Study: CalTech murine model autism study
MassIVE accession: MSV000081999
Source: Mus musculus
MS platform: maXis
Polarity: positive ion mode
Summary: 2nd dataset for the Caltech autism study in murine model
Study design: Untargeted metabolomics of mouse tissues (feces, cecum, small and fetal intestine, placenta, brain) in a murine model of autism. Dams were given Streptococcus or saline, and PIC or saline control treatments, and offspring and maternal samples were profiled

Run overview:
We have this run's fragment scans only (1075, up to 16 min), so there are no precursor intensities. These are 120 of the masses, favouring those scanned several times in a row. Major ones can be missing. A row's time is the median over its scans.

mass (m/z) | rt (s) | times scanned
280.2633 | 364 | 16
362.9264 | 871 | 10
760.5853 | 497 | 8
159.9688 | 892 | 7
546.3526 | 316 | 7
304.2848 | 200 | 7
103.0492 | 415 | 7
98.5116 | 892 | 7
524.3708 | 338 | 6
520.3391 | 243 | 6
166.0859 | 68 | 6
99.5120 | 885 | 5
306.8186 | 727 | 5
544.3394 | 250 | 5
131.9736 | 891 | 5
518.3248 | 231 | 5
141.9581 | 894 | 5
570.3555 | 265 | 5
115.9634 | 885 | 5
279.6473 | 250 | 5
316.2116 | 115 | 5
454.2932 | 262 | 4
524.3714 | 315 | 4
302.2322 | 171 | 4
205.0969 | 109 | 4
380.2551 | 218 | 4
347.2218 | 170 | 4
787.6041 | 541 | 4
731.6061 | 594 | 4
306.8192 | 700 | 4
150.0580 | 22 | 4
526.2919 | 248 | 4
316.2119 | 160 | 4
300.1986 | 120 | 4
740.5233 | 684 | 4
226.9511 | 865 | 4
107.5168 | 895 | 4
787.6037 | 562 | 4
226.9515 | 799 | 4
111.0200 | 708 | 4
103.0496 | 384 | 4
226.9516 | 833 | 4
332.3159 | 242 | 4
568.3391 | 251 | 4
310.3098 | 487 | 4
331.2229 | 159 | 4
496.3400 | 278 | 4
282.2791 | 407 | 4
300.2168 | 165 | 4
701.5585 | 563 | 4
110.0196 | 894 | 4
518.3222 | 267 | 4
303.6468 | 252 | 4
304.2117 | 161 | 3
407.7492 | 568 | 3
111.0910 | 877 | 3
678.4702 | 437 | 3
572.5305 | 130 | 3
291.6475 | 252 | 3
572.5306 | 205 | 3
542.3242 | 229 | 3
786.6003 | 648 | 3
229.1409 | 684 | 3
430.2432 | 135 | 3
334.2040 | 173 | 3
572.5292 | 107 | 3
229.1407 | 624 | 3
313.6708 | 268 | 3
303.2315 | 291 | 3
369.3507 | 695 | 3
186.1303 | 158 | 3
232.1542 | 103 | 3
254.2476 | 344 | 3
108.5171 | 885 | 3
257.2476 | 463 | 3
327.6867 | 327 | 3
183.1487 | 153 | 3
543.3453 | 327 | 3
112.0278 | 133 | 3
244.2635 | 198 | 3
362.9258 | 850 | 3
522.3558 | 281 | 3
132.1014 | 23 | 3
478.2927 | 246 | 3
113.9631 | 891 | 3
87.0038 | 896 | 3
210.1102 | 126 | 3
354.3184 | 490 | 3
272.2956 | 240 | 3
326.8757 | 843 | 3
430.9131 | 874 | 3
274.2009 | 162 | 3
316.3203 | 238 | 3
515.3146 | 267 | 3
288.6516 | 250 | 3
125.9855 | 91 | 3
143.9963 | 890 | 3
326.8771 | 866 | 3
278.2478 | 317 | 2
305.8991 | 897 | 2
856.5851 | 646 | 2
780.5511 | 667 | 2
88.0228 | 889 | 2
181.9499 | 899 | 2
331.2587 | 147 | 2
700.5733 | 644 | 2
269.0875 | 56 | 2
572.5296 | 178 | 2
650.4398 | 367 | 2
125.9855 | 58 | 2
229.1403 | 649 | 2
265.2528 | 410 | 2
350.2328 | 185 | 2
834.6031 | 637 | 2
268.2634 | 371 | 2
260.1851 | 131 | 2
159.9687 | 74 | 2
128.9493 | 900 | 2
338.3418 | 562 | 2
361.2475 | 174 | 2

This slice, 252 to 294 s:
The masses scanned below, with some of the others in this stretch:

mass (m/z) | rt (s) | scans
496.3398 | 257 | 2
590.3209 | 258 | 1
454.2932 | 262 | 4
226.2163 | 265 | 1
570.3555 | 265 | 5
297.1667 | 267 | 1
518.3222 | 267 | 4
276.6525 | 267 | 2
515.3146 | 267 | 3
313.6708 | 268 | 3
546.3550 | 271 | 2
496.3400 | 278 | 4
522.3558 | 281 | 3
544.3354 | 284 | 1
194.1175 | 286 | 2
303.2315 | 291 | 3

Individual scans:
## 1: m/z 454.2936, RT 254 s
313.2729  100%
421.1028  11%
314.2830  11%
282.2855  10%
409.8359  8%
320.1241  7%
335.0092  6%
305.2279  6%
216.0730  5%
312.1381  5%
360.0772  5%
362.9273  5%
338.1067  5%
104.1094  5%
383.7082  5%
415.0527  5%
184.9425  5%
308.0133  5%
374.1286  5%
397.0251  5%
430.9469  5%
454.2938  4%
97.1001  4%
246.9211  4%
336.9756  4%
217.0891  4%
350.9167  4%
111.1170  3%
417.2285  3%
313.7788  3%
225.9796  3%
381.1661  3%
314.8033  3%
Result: Fragments are those of a lysophosphatidylethanolamine. Mass fits LPE 16:0, C21H44NO7P, as [M+H]+.
Assigned peaks:
454.2938 C21H45NO7P+ precursor
313.2729 C19H37O3+ (loss of C2H8NO4P)
97.1001 C7H13+

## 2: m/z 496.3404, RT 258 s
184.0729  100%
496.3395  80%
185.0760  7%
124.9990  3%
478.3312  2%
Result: Ion formula C24H51NO7P+; adduct and structure open. Likely class: Glycerophospholipids.
Assigned peaks:
496.3395 C24H51NO7P+ precursor
184.0729 C5H15NO4P+

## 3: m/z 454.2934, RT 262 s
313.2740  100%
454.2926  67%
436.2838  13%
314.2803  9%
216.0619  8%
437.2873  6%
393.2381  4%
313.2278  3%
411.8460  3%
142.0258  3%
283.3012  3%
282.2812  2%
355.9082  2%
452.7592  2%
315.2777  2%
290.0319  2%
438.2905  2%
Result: Fragments are those of a lysophosphatidylethanolamine. Mass fits LPE 16:0, C21H44NO7P, as [M+H]+.
Assigned peaks:
454.2926 C21H45NO7P+ precursor
436.2838 C21H43NO6P+ (loss of H2O)
313.2740 C19H37O3+ (loss of C2H8NO4P)
216.0619 C5H15NO6P+

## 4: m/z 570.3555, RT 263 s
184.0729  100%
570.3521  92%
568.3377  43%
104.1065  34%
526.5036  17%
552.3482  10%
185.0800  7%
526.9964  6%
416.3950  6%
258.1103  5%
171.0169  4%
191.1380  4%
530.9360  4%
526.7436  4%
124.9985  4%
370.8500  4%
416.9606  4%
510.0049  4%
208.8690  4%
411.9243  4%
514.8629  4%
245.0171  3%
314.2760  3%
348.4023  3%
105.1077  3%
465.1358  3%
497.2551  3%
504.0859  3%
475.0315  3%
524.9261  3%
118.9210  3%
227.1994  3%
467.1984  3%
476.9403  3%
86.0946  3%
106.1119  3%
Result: LPC 22:5, C30H52NO7P, [M+H]+; lysophosphatidylcholine by its class-specific fragments.
Assigned peaks:
570.3521 C30H53NO7P+ precursor
552.3482 C30H51NO6P+ (loss of H2O)
185.0800 C9H13O4+
184.0729 C5H15NO4P+
104.1065 C5H14NO+

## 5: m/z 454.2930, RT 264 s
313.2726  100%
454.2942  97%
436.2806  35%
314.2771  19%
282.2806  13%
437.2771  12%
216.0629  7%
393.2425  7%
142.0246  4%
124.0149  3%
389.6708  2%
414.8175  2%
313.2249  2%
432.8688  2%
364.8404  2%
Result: Level 3: LPE 16:0 | C21H44NO7P | [M+H]+. The spectrum gives chain length, not branching or attachment site.
Assigned peaks:
454.2942 C21H45NO7P+ precursor
436.2806 C21H43NO6P+ (loss of H2O)
393.2425 C19H38O6P+ (loss of C2H7NO)
313.2726 C19H37O3+ (loss of C2H8NO4P)
282.2806 C18H36NO+ (loss of C3H9O6P)
216.0629 C5H15NO6P+

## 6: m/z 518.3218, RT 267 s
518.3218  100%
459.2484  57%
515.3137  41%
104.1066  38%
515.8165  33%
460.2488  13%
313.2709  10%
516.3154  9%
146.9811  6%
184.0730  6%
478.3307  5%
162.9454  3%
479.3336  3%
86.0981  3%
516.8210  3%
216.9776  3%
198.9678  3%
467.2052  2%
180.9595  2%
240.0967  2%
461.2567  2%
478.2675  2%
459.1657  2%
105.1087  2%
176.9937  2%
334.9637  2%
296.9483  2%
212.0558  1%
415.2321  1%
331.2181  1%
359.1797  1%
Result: Probably LPC 16:0, C24H50NO7P, as [M+Na]+.
Assigned peaks:
518.3218 C24H50NNaO7P+ precursor
478.3307 C24H49NO6P+ (loss of HNaO)
459.2484 C21H41NaO7P+ (loss of C3H9N)
313.2709 C19H37O3+
146.9811 C2H5NaO4P+
104.1066 C5H14NO+

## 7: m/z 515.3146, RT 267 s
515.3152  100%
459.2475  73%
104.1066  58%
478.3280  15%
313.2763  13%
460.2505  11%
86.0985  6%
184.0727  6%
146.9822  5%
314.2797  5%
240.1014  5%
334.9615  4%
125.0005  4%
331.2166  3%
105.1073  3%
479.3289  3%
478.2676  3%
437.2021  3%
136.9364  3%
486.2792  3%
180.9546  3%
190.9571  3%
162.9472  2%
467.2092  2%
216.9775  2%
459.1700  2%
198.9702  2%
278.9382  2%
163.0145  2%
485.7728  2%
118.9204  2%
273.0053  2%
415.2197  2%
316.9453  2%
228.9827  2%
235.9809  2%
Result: Best ion formula, uncertain: C26H47N2O6S+. This ion alone may not settle the call.

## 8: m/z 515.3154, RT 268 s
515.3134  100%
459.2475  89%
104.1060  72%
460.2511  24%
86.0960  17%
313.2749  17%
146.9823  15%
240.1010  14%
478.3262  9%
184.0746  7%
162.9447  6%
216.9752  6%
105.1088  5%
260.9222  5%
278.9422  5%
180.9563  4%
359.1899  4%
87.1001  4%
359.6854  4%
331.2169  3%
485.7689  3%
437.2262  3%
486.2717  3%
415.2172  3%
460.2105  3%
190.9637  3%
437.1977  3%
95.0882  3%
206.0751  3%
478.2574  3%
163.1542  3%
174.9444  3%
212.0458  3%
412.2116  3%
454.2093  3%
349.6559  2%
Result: Best ion formula, uncertain: C26H47N2O6S+. This ion alone may not settle the call.
Assigned peaks:
515.3134 C26H47N2O6S+ precursor
459.2475 C22H39N2O6S+ (loss of C4H8)
359.1899 C18H31O5S+ (loss of C8H16N2O)
313.2749 C19H37O3+
240.1010 C15H14NO2+
184.0746 C12H10NO+
104.1060 C5H14NO+
86.0960 C5H12N+

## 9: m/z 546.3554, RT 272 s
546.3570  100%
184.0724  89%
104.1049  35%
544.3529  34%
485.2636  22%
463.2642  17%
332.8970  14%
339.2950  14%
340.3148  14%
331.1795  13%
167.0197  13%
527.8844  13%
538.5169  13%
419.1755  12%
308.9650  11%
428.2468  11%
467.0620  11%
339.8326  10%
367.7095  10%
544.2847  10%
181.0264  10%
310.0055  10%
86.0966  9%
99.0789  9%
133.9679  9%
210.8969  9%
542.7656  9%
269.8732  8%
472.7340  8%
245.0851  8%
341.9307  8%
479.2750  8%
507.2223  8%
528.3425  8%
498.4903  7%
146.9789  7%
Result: Tentatively the lipid LPC 20:3 (C28H52NO7P, [M+H]+).

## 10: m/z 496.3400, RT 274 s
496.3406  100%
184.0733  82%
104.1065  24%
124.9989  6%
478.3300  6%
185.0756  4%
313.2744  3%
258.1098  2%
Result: Fragments are those of a lysophosphatidylcholine. Mass fits LPC 16:0, C24H50NO7P, as [M+H]+.
Assigned peaks:
496.3406 C24H51NO7P+ precursor
478.3300 C24H49NO6P+ (loss of H2O)
184.0733 C5H15NO4P+
124.9989 C2H6O4P+
104.1065 C5H14NO+

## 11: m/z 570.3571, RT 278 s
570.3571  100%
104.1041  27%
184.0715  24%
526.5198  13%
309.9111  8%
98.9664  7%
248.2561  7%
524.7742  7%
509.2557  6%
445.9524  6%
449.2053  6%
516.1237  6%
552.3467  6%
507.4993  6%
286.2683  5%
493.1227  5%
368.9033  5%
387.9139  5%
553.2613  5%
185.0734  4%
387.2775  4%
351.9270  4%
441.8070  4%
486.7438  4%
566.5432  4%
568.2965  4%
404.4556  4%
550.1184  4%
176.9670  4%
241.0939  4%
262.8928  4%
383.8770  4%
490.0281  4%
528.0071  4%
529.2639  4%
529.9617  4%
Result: Best ion formula, uncertain: C30H53NO7P+.

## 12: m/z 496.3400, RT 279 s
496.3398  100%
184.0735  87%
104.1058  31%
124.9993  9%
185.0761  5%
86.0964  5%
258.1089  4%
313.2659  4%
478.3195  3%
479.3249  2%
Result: lysophosphatidylcholine; LPC 16:0; C24H50NO7P; [M+H]+.
Assigned peaks:
496.3398 C24H51NO7P+ precursor
258.1089 C8H21NO6P+
184.0735 C5H15NO4P+
124.9993 C2H6O4P+
104.1058 C5H14NO+
86.0964 C5H12N+

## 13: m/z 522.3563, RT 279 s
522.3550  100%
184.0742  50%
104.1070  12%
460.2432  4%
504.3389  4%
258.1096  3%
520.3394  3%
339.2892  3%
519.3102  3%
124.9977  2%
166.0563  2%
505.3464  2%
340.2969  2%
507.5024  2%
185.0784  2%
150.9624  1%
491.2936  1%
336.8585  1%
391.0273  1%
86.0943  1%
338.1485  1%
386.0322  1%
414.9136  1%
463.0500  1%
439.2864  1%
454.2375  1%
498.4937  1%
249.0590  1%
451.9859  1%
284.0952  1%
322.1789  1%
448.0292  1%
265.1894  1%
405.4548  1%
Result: Lipid: LPC 18:1 (C26H52NO7P, [M+H]+). The chain is known only by its carbons and double bonds.
Assigned peaks:
522.3550 C26H53NO7P+ precursor
339.2892 C21H39O3+ (loss of C5H14NO4P)
258.1096 C8H21NO6P+
104.1070 C5H14NO+

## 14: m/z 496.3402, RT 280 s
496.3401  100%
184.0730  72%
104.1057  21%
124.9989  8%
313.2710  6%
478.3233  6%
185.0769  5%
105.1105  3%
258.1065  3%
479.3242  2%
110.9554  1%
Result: Fragments are those of a lysophosphatidylcholine. Mass fits LPC 16:0, C24H50NO7P, as [M+H]+.
Assigned peaks:
496.3401 C24H51NO7P+ precursor
313.2710 C19H37O3+ (loss of C5H14NO4P)
184.0730 C5H15NO4P+
124.9989 C2H6O4P+
104.1057 C5H14NO+

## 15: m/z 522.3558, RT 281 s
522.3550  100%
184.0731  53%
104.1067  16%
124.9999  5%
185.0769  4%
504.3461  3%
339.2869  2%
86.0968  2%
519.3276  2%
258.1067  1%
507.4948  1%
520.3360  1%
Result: Level 3: LPC 18:1 | C26H52NO7P | [M+H]+.
Assigned peaks:
522.3550 C26H53NO7P+ precursor
504.3461 C26H51NO6P+ (loss of H2O)
339.2869 C21H39O3+ (loss of C5H14NO4P)
184.0731 C5H15NO4P+
124.9999 C2H6O4P+
104.1067 C5H14NO+
86.0968 C5H12N+

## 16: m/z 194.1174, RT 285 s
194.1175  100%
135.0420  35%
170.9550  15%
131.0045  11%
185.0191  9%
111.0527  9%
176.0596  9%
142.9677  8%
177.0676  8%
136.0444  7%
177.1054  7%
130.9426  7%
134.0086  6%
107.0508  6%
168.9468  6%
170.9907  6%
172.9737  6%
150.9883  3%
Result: Best ion formula, uncertain: C11H16NO2+.

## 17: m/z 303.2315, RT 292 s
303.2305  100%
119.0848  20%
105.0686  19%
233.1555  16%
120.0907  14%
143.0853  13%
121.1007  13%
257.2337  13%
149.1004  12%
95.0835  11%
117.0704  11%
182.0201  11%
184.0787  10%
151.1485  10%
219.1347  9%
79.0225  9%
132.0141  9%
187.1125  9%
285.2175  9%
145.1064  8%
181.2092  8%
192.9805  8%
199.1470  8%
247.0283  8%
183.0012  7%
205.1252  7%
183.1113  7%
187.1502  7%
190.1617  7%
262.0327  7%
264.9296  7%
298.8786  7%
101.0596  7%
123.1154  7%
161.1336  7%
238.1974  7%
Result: Ion formula C20H31O2+; adduct and structure open.

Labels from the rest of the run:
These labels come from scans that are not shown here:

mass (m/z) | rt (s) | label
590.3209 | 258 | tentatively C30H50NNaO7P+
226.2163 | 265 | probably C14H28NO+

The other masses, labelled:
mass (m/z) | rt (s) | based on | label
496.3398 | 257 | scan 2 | C24H51NO7P+
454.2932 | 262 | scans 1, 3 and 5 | LPE 16:0, C21H44NO7P [M+H]+
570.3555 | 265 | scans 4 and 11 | LPC 22:5, C30H52NO7P [M+H]+
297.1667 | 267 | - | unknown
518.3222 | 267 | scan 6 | likely LPC 16:0, C24H50NO7P [M+Na]+
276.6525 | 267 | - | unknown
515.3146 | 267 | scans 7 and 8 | tentatively C26H47N2O6S+
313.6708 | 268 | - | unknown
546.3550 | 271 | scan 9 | tentatively LPC 20:3, C28H52NO7P [M+H]+
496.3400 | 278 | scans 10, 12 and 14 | LPC 16:0, C24H50NO7P [M+H]+
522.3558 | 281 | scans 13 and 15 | LPC 18:1, C26H52NO7P [M+H]+
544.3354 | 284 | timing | probably [M+Na]+ of the molecule that gives 522.3558 (LPC 18:1)
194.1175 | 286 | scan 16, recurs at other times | tentatively C11H16NO2+ (perhaps background, or a peak's tail)
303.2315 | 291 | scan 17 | probably C20H31O2+

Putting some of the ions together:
- At 281 s, 2 masses probably come from one molecule, LPC 18:1 (C26H52NO7P): 522.3558 [M+H]+ and 544.3354 [M+Na]+.